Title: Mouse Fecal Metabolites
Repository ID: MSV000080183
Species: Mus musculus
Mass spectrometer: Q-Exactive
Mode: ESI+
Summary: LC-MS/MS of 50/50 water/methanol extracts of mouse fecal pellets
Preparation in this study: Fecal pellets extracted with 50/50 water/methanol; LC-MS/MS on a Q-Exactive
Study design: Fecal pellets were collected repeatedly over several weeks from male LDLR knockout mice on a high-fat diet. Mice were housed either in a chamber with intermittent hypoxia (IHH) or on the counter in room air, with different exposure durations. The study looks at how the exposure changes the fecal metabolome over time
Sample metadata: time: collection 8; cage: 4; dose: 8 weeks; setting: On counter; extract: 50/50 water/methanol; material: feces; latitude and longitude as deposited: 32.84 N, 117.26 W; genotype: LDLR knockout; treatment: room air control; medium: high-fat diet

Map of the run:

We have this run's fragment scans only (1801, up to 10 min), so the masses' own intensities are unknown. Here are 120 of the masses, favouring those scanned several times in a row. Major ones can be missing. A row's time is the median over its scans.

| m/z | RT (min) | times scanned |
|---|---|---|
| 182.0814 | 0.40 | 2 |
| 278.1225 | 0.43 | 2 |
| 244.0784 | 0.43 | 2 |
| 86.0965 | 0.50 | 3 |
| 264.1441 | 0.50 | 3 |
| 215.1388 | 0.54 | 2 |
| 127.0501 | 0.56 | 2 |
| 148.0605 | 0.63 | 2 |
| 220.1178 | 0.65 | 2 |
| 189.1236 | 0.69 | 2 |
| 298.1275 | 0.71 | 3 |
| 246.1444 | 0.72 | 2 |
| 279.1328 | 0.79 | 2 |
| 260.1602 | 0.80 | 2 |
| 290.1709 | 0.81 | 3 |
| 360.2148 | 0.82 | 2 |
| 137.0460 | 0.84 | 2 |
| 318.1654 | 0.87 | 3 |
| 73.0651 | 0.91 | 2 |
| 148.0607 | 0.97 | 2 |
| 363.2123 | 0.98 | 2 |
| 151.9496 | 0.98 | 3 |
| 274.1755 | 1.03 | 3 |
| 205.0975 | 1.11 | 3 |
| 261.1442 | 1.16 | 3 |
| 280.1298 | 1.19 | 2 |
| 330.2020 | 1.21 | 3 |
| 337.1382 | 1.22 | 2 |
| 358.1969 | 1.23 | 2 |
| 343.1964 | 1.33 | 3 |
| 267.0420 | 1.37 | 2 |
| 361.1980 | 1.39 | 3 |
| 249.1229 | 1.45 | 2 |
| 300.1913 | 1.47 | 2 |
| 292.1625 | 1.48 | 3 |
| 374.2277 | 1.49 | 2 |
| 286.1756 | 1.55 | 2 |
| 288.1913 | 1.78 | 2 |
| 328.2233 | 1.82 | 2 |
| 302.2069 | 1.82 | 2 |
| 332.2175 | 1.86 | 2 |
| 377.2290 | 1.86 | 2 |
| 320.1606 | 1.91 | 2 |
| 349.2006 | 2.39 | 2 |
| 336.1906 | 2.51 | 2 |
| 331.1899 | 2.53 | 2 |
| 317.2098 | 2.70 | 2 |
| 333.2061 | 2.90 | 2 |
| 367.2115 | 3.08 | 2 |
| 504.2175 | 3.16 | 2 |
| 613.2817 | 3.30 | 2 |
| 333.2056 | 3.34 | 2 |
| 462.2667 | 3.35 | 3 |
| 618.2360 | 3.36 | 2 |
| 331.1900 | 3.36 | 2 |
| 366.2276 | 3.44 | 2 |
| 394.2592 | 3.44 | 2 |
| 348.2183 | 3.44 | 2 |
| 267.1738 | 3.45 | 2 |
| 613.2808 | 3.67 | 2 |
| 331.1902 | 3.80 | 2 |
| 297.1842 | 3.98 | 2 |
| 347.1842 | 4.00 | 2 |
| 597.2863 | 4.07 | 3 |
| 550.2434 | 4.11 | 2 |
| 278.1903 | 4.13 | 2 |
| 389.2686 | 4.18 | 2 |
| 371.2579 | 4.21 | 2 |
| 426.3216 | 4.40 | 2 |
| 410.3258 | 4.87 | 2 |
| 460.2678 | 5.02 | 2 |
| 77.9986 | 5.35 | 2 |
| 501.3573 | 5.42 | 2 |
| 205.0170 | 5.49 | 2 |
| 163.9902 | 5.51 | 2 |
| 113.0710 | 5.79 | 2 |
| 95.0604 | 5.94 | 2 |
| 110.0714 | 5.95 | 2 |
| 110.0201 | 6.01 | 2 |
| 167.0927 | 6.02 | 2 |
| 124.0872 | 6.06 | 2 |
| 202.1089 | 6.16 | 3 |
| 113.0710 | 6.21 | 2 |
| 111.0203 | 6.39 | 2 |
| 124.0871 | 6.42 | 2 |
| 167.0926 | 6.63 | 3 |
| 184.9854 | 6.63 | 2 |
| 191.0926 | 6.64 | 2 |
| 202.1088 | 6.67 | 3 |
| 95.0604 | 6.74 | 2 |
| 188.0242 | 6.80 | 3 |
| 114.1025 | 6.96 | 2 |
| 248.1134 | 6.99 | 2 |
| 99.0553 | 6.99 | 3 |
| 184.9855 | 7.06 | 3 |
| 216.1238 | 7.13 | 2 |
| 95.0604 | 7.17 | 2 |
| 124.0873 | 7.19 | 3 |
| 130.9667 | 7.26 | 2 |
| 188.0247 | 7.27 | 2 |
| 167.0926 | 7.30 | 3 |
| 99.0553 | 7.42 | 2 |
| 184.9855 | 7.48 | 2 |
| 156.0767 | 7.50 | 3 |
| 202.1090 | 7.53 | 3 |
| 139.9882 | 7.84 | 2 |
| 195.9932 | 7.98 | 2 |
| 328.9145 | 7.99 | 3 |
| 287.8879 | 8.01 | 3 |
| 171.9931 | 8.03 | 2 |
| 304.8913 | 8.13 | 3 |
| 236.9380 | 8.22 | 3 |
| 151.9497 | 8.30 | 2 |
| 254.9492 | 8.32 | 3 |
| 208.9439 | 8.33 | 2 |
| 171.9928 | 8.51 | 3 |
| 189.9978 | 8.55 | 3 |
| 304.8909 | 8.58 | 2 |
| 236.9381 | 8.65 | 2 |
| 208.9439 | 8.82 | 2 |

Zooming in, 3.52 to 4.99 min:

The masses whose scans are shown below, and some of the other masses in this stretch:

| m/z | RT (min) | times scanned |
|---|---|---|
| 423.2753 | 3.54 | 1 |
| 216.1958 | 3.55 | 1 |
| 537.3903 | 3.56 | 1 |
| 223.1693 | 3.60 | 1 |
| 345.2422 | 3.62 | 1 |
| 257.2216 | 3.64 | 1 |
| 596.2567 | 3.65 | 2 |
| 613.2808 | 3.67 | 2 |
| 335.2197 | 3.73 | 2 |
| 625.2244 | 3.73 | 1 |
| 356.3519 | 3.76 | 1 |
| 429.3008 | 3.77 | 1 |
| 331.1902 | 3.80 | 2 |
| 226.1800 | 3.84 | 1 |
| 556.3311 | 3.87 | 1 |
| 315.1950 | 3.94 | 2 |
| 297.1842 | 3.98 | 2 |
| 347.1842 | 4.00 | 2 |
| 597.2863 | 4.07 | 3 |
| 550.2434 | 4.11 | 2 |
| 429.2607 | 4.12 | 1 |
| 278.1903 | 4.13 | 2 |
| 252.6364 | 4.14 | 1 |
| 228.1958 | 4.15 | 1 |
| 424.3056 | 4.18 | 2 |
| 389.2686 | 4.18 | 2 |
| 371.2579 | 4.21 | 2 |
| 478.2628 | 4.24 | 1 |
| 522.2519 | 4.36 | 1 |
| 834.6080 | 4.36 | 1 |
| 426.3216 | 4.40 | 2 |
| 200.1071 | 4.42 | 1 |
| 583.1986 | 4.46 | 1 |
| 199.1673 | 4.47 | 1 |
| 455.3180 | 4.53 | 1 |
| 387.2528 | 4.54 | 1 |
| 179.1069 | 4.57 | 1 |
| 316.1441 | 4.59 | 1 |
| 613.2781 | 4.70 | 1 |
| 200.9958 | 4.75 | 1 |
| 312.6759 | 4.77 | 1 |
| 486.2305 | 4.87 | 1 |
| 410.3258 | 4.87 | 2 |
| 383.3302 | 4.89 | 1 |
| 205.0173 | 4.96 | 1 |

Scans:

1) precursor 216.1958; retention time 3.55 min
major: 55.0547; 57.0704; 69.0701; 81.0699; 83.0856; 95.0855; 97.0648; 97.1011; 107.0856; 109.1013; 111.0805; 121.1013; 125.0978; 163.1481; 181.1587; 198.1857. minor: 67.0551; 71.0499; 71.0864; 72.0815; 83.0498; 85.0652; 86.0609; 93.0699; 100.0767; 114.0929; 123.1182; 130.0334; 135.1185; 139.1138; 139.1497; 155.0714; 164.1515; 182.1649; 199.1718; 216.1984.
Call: Ion formula C12H26NO2+; adduct and structure open. Class: Fatty Acyls.
Peak assignments: 55.0547 C4H7+ loss of C8H19NO2; 57.0704 C4H9+ loss of C8H17NO2; 67.0551 C5H7+; 69.0701 C5H9+ loss of C7H17NO2; 71.0499 C4H7O+ loss of C8H19NO; 71.0864 C5H11+ loss of C7H15NO2; 72.0815 C4H10N+ loss of C8H16O2; 81.0699 C6H9+; 83.0498 C5H7O+; 83.0856 C6H11+ loss of C6H15NO2; 85.0652 C5H9O+ loss of C7H17NO; 93.0699 C7H9+; 95.0855 C7H11+; 97.0648 C6H9O+; 97.1011 C7H13+ loss of C5H13NO2; 100.0767 C5H10NO+ loss of C7H16O; 107.0856 C8H11+; 109.1013 C8H13+; 111.0805 C7H11O+; 121.1013 C9H13+; 163.1481 C12H19+ loss of 2 H2O + NH3; 181.1587 C12H21O+ loss of H2O + NH3; 198.1857 C12H24NO+ loss of H2O; 216.1984 C12H26NO2+ (precursor)

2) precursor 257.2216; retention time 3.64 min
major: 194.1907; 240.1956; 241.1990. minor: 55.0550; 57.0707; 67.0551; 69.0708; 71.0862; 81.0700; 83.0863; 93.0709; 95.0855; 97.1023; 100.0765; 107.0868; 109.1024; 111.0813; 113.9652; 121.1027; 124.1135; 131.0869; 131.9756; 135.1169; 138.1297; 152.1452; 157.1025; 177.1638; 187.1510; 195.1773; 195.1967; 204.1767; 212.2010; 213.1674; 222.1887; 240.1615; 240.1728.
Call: Ion C14H29N2O2+, likely [M+H]+ of C14H28N2O2; structure open.
Candidates, with the chance of each: tetradecanediamide, NC(=O)CCCCCCCCCCCCC(N)=O as [M+H]+: 0.44; 13-cyanotridecanoic acid, N#CCCCCCCCCCCCCC(=O)O as [M+NH4]+: 0.07; not listed: 0.49
Peak assignments: 81.0700 C6H9+ loss of C8H20N2O2; 95.0855 C7H11+ loss of C7H18N2O2; 135.1169 C10H15+; 177.1638 C13H21+; 194.1907 C13H24N+ loss of CH5NO2; 212.2010 C13H26NO+ loss of CH3NO; 240.1956 C14H26NO2+ loss of NH3

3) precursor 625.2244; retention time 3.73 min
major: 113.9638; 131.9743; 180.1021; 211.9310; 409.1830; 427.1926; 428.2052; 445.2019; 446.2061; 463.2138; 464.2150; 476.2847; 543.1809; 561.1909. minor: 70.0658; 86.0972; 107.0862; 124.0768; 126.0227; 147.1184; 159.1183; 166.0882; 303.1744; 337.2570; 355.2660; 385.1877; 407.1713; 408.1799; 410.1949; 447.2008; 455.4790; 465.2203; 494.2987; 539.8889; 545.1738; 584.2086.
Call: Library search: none. No formula scored well. Fragments with one fitting formula: 124.0768 C7H10NO+, 86.0972 C5H12N+.

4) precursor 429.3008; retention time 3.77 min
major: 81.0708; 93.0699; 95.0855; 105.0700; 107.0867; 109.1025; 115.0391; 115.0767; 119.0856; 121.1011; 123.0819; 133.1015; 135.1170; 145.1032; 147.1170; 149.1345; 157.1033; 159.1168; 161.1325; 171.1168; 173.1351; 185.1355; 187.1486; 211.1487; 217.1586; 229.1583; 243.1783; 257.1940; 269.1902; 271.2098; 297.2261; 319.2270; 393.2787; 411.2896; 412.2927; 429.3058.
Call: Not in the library, but it fragments like 9-acetyl-17-hydroxy-10,14-dimethyl-20-oxahexacyclo[11.9.0.0<2,10>.0<4,9>.0<14, 19>.0<19,21>]docosane (CC(=O)C12CCCCC1CC1C3CC4OC45CC(O)CCC5(C)C3CCC12C) offset by +42.0106 = +C2H2O. (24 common, 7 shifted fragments) Formula C27H40O4, [M+H]+. The scaffold is a hypothesis.
Peak assignments: 81.0708 C6H9+; 93.0699 C7H9+; 95.0855 C7H11+; 105.0700 C8H9+; 119.0856 C9H11+; 121.1011 C9H13+; 133.1015 C10H13+; 135.1170 C10H15+; 147.1170 C11H15+; 159.1168 C12H15+; 161.1325 C12H17+; 171.1168 C13H15+; 187.1486 C14H19+; 211.1487 C16H19+; 217.1586 C15H21O+; 229.1583 C16H21O+; 269.1902 C19H25O+ loss of C8H16O3; 393.2787 C27H37O2+ loss of 2 H2O; 411.2896 C27H39O3+ loss of H2O

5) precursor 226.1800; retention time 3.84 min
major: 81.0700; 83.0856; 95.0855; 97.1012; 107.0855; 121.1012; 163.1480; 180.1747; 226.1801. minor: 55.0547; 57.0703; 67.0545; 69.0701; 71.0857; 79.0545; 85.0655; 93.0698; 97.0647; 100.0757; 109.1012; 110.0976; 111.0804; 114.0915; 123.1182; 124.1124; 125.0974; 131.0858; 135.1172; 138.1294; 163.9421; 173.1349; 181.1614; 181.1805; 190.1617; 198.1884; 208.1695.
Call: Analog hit: FA 13:1;O2 | [M+H-H2O]+ | delta -0.9840 | +HN -O. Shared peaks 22, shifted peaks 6. That gives C13H24NO2+. Likely change: O replaced by NH (such as acid to amide). The formula is firmer than the structure.
Peak assignments: 55.0547 C4H7+ loss of C9H17NO2; 57.0703 C4H9+ loss of C9H15NO2; 67.0545 C5H7+ loss of C8H17NO2; 69.0701 C5H9+ loss of C8H15NO2; 71.0857 C5H11+ loss of C8H13NO2; 79.0545 C6H7+ loss of C7H17NO2; 81.0700 C6H9+ loss of C7H15NO2; 83.0856 C6H11+ loss of C7H13NO2; 85.0655 C5H9O+ loss of C8H15NO; 93.0698 C7H9+ loss of C6H15NO2; 95.0855 C7H11+ loss of C6H13NO2; 97.0647 C6H9O+ loss of C7H15NO; 97.1012 C7H13+ loss of C6H11NO2; 100.0757 C5H10NO+ loss of C8H14O; 107.0855 C8H11+ loss of C5H13NO2; 109.1012 C8H13+ loss of C5H11NO2; 111.0804 C7H11O+ loss of C6H13NO; 114.0915 C6H12NO+ loss of C7H12O; 121.1012 C9H13+ loss of C4H11NO2; 124.1124 C8H14N+ loss of C5H10O2; 135.1172 C10H15+ loss of C3H9NO2; 163.1480 C12H19+ loss of CH5NO2; 180.1747 C12H22N+ loss of CH2O2; 226.1801 C13H24NO2+ (precursor)

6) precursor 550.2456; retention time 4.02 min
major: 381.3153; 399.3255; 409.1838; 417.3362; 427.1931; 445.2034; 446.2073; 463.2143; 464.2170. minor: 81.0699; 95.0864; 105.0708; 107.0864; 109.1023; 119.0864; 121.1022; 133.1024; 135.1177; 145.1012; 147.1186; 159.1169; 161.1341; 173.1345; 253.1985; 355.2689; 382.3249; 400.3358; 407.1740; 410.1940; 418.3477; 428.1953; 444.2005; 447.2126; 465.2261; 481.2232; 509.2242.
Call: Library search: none. No formula scored well. Fragments with one fitting formula: 159.1169 C12H15+, 145.1012 C11H13+, 119.0864 C9H11+, 95.0864 C7H11+, 81.0699 C6H9+.

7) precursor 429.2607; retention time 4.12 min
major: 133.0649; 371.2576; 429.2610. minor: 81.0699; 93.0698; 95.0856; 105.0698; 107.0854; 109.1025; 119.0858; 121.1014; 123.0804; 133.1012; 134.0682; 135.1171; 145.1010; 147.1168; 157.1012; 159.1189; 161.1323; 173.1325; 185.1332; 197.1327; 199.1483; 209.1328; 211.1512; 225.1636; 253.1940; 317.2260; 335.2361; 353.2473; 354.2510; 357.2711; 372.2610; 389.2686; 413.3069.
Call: Ion formula C24H38NaO5+; adduct and structure open. Class: Steroids and steroid derivatives.
Peak assignments: 81.0699 C6H9+; 93.0698 C7H9+; 95.0856 C7H11+; 105.0698 C8H9+; 107.0854 C8H11+; 119.0858 C9H11+; 121.1014 C9H13+; 123.0804 C8H11O+; 133.0649 C9H9O+; 133.1012 C10H13+; 135.1171 C10H15+; 145.1010 C11H13+; 147.1168 C11H15+; 157.1012 C12H13+; 161.1323 C12H17+; 173.1325 C13H17+; 185.1332 C14H17+; 197.1327 C15H17+; 199.1483 C15H19+; 209.1328 C16H17+; 225.1636 C17H21+; 429.2610 C24H38NaO5+ (precursor)

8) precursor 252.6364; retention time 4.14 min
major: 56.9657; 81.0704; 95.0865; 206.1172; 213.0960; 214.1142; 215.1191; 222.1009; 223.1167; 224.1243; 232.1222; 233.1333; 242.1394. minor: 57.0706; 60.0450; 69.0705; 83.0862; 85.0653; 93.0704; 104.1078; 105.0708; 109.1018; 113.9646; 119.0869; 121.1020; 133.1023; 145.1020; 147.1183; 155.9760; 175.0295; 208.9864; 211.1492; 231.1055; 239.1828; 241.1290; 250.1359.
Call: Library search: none. No formula scored well.

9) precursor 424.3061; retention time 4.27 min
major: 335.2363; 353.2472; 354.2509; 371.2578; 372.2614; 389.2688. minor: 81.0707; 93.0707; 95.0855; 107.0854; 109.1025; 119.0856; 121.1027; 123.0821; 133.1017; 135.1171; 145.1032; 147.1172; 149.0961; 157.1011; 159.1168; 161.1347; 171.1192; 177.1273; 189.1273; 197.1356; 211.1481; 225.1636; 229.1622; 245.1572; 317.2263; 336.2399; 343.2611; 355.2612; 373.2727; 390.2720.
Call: [M+NH4]+ of C24H38O5; probably 3-Dehydrocholic acid, CC(CCC(=O)O)C1CCC2C3C(O)CC4CC(=O)CCC4(C)C3CC(O)C12C or a near isomer. Class: Steroids and steroid derivatives.
Candidates for C24H38O5 [M+NH4]+, with the chance of each: 3-Dehydrocholic acid, CC(CCC(=O)O)C1CCC2C3C(O)CC4CC(=O)CCC4(C)C3CC(O)C12C: 0.38; not listed: 0.62
Peak assignments: 81.0707 C6H9+; 93.0707 C7H9+; 95.0855 C7H11+; 107.0854 C8H11+; 119.0856 C9H11+; 133.1017 C10H13+; 135.1171 C10H15+; 147.1172 C11H15+; 149.0961 C10H13O+; 157.1011 C12H13+; 159.1168 C12H15+; 177.1273 C12H17O+; 189.1273 C13H17O+; 211.1481 C16H19+; 225.1636 C17H21+; 335.2363 C24H31O+; 343.2611 C23H35O2+; 353.2472 C24H33O2+; 371.2578 C24H35O3+ loss of 2 H2O + NH3; 389.2688 C24H37O4+ loss of H2O + NH3

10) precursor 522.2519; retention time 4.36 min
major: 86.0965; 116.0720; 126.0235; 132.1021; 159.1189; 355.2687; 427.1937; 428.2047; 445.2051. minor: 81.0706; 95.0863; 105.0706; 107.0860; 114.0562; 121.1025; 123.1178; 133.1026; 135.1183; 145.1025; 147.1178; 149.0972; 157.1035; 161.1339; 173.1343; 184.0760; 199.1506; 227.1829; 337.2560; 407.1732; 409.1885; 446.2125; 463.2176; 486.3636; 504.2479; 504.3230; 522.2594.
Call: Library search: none. No formula scored well. Fragments with one fitting formula: 147.1178 C11H15+, 123.1178 C9H15+, 105.0706 C8H9+, 95.0863 C7H11+, 86.0965 C5H12N+, 81.0706 C6H9+.

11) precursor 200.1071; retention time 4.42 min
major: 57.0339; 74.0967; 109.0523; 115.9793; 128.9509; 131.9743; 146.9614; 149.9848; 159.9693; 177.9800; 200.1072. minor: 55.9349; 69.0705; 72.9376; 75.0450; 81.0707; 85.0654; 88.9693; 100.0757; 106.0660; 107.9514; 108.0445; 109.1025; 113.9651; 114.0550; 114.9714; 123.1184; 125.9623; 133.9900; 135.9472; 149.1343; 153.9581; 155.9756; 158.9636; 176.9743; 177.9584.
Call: Ion C13H14NO+, likely [M+H]+ of C13H13NO; structure open. Some main peaks are unassigned, so the spectrum may be mixed.

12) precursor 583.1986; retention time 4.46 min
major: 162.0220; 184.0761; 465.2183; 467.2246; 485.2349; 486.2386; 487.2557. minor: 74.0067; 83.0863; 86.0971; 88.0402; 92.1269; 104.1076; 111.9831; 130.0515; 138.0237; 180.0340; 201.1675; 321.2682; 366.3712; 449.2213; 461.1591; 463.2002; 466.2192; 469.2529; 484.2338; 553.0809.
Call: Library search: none. No formula scored well. Fragments with one fitting formula: 104.1076 C5H14NO+, 86.0971 C5H12N+.

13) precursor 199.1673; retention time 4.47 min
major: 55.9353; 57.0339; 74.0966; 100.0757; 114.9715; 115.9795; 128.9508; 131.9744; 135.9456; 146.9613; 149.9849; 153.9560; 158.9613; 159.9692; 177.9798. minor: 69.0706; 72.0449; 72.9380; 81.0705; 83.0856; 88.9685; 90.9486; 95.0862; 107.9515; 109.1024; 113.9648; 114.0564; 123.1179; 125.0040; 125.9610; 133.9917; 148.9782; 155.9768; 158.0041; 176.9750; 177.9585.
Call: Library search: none. No formula scored well.

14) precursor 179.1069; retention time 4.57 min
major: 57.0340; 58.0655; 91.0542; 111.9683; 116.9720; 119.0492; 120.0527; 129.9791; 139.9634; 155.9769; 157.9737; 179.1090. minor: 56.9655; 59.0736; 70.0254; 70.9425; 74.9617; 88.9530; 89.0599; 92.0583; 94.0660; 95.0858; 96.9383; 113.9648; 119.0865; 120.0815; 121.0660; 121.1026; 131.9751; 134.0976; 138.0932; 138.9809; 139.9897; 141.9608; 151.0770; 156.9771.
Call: Ion formula probably C11H15O2+.

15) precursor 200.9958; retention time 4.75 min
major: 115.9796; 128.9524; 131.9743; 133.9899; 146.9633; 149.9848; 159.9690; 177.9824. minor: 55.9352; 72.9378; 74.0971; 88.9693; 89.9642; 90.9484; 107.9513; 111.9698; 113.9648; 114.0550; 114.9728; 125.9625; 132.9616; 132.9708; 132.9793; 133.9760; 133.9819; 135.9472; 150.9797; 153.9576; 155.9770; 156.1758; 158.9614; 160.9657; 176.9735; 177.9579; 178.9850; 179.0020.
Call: Likely inorganic or metal-containing ion.

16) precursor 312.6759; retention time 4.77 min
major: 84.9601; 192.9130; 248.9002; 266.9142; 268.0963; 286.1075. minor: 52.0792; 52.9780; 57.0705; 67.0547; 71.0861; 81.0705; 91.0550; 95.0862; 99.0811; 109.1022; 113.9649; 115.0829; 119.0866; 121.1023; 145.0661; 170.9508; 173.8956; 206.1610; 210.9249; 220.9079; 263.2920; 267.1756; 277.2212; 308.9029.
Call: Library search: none. No formula scored well. Fragments with one fitting formula: 109.1022 C8H13+, 99.0811 C6H11O+, 95.0862 C7H11+, 91.0550 C7H7+, 81.0705 C6H9+, 71.0861 C5H11+, 67.0547 C5H7+, 57.0705 C4H9+.

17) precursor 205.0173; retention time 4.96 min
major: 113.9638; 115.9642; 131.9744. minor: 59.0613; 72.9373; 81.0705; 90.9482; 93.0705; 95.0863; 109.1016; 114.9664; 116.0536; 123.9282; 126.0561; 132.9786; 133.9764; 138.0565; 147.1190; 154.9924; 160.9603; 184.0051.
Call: Likely inorganic or metal-containing ion.

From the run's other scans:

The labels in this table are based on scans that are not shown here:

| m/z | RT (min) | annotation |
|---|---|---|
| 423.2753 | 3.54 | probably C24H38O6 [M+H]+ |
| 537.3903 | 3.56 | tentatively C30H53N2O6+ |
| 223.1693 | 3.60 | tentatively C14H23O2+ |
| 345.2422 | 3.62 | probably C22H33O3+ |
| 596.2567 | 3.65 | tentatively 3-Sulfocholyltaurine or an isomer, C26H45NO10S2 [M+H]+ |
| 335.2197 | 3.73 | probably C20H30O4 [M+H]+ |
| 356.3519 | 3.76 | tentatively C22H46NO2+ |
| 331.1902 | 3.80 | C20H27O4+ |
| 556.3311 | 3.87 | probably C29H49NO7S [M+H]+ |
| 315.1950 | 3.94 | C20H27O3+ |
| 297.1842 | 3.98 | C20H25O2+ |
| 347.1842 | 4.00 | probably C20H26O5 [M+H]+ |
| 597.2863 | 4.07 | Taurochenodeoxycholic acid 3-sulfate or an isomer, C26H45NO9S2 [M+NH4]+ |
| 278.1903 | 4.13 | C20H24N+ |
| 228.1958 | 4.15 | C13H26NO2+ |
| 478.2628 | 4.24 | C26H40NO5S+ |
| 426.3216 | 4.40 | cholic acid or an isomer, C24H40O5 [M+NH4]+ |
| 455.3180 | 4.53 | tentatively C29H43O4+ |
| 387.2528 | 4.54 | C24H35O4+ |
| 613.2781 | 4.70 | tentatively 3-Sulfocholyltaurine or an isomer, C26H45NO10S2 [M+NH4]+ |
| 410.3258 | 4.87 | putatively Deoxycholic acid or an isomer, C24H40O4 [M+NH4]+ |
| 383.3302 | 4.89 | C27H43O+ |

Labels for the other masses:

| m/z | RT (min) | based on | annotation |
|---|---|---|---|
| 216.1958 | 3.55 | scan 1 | C12H26NO2+ |
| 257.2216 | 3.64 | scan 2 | probably C14H28N2O2 [M+H]+ |
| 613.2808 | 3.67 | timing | probably [M+NH4]+ of the molecule that gives 596.2567 (tentatively 3-Sulfocholyltaurine or an isomer) |
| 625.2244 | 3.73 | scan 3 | not assigned |
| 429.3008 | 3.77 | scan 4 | probably C27H40O4 [M+H]+ |
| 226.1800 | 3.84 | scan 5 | C13H24NO2+ |
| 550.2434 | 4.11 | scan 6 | not assigned |
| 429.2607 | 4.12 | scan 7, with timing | probably [M+Na]+ of the molecule that gives 424.3056 (likely 3-Dehydrocholic acid or an isomer) |
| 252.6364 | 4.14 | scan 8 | not assigned |
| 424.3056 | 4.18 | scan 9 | likely 3-Dehydrocholic acid or an isomer, C24H38O5 [M+NH4]+ |
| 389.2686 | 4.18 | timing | probably [M+H-H2O]+ of the molecule that gives 424.3056 (likely 3-Dehydrocholic acid or an isomer) |
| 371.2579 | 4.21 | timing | probably [M+H-2H2O]+ of the molecule that gives 424.3056 (likely 3-Dehydrocholic acid or an isomer) |
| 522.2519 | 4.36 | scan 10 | not assigned |
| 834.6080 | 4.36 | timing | probably [2M+NH4]+ of the molecule that gives 426.3216 (cholic acid or an isomer) |
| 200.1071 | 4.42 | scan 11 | probably C13H13NO [M+H]+ (the spectrum may be mixed) |
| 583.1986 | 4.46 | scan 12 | not assigned |
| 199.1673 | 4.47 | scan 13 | not assigned |
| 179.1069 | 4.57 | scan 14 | tentatively C11H15O2+ |
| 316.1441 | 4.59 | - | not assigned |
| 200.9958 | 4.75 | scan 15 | probably an inorganic or metal-containing ion |
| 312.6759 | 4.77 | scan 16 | not assigned |
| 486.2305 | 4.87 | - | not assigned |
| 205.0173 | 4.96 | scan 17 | probably an inorganic or metal-containing ion |

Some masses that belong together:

- At 3.65 min, 2 masses probably come from one molecule, tentatively 3-Sulfocholyltaurine or an isomer (C26H45NO10S2): 596.2567 [M+H]+ and 613.2808 [M+NH4]+.
- At 4.18 min, 4 masses probably come from one molecule, likely 3-Dehydrocholic acid or an isomer (C24H38O5): 424.3056 [M+NH4]+, 429.2607 [M+Na]+, 389.2686 [M+H-H2O]+ and 371.2579 [M+H-2H2O]+.
- At 4.40 min, 2 masses probably come from one molecule, cholic acid or an isomer (C24H40O5): 426.3216 [M+NH4]+ and 834.6080 [2M+NH4]+.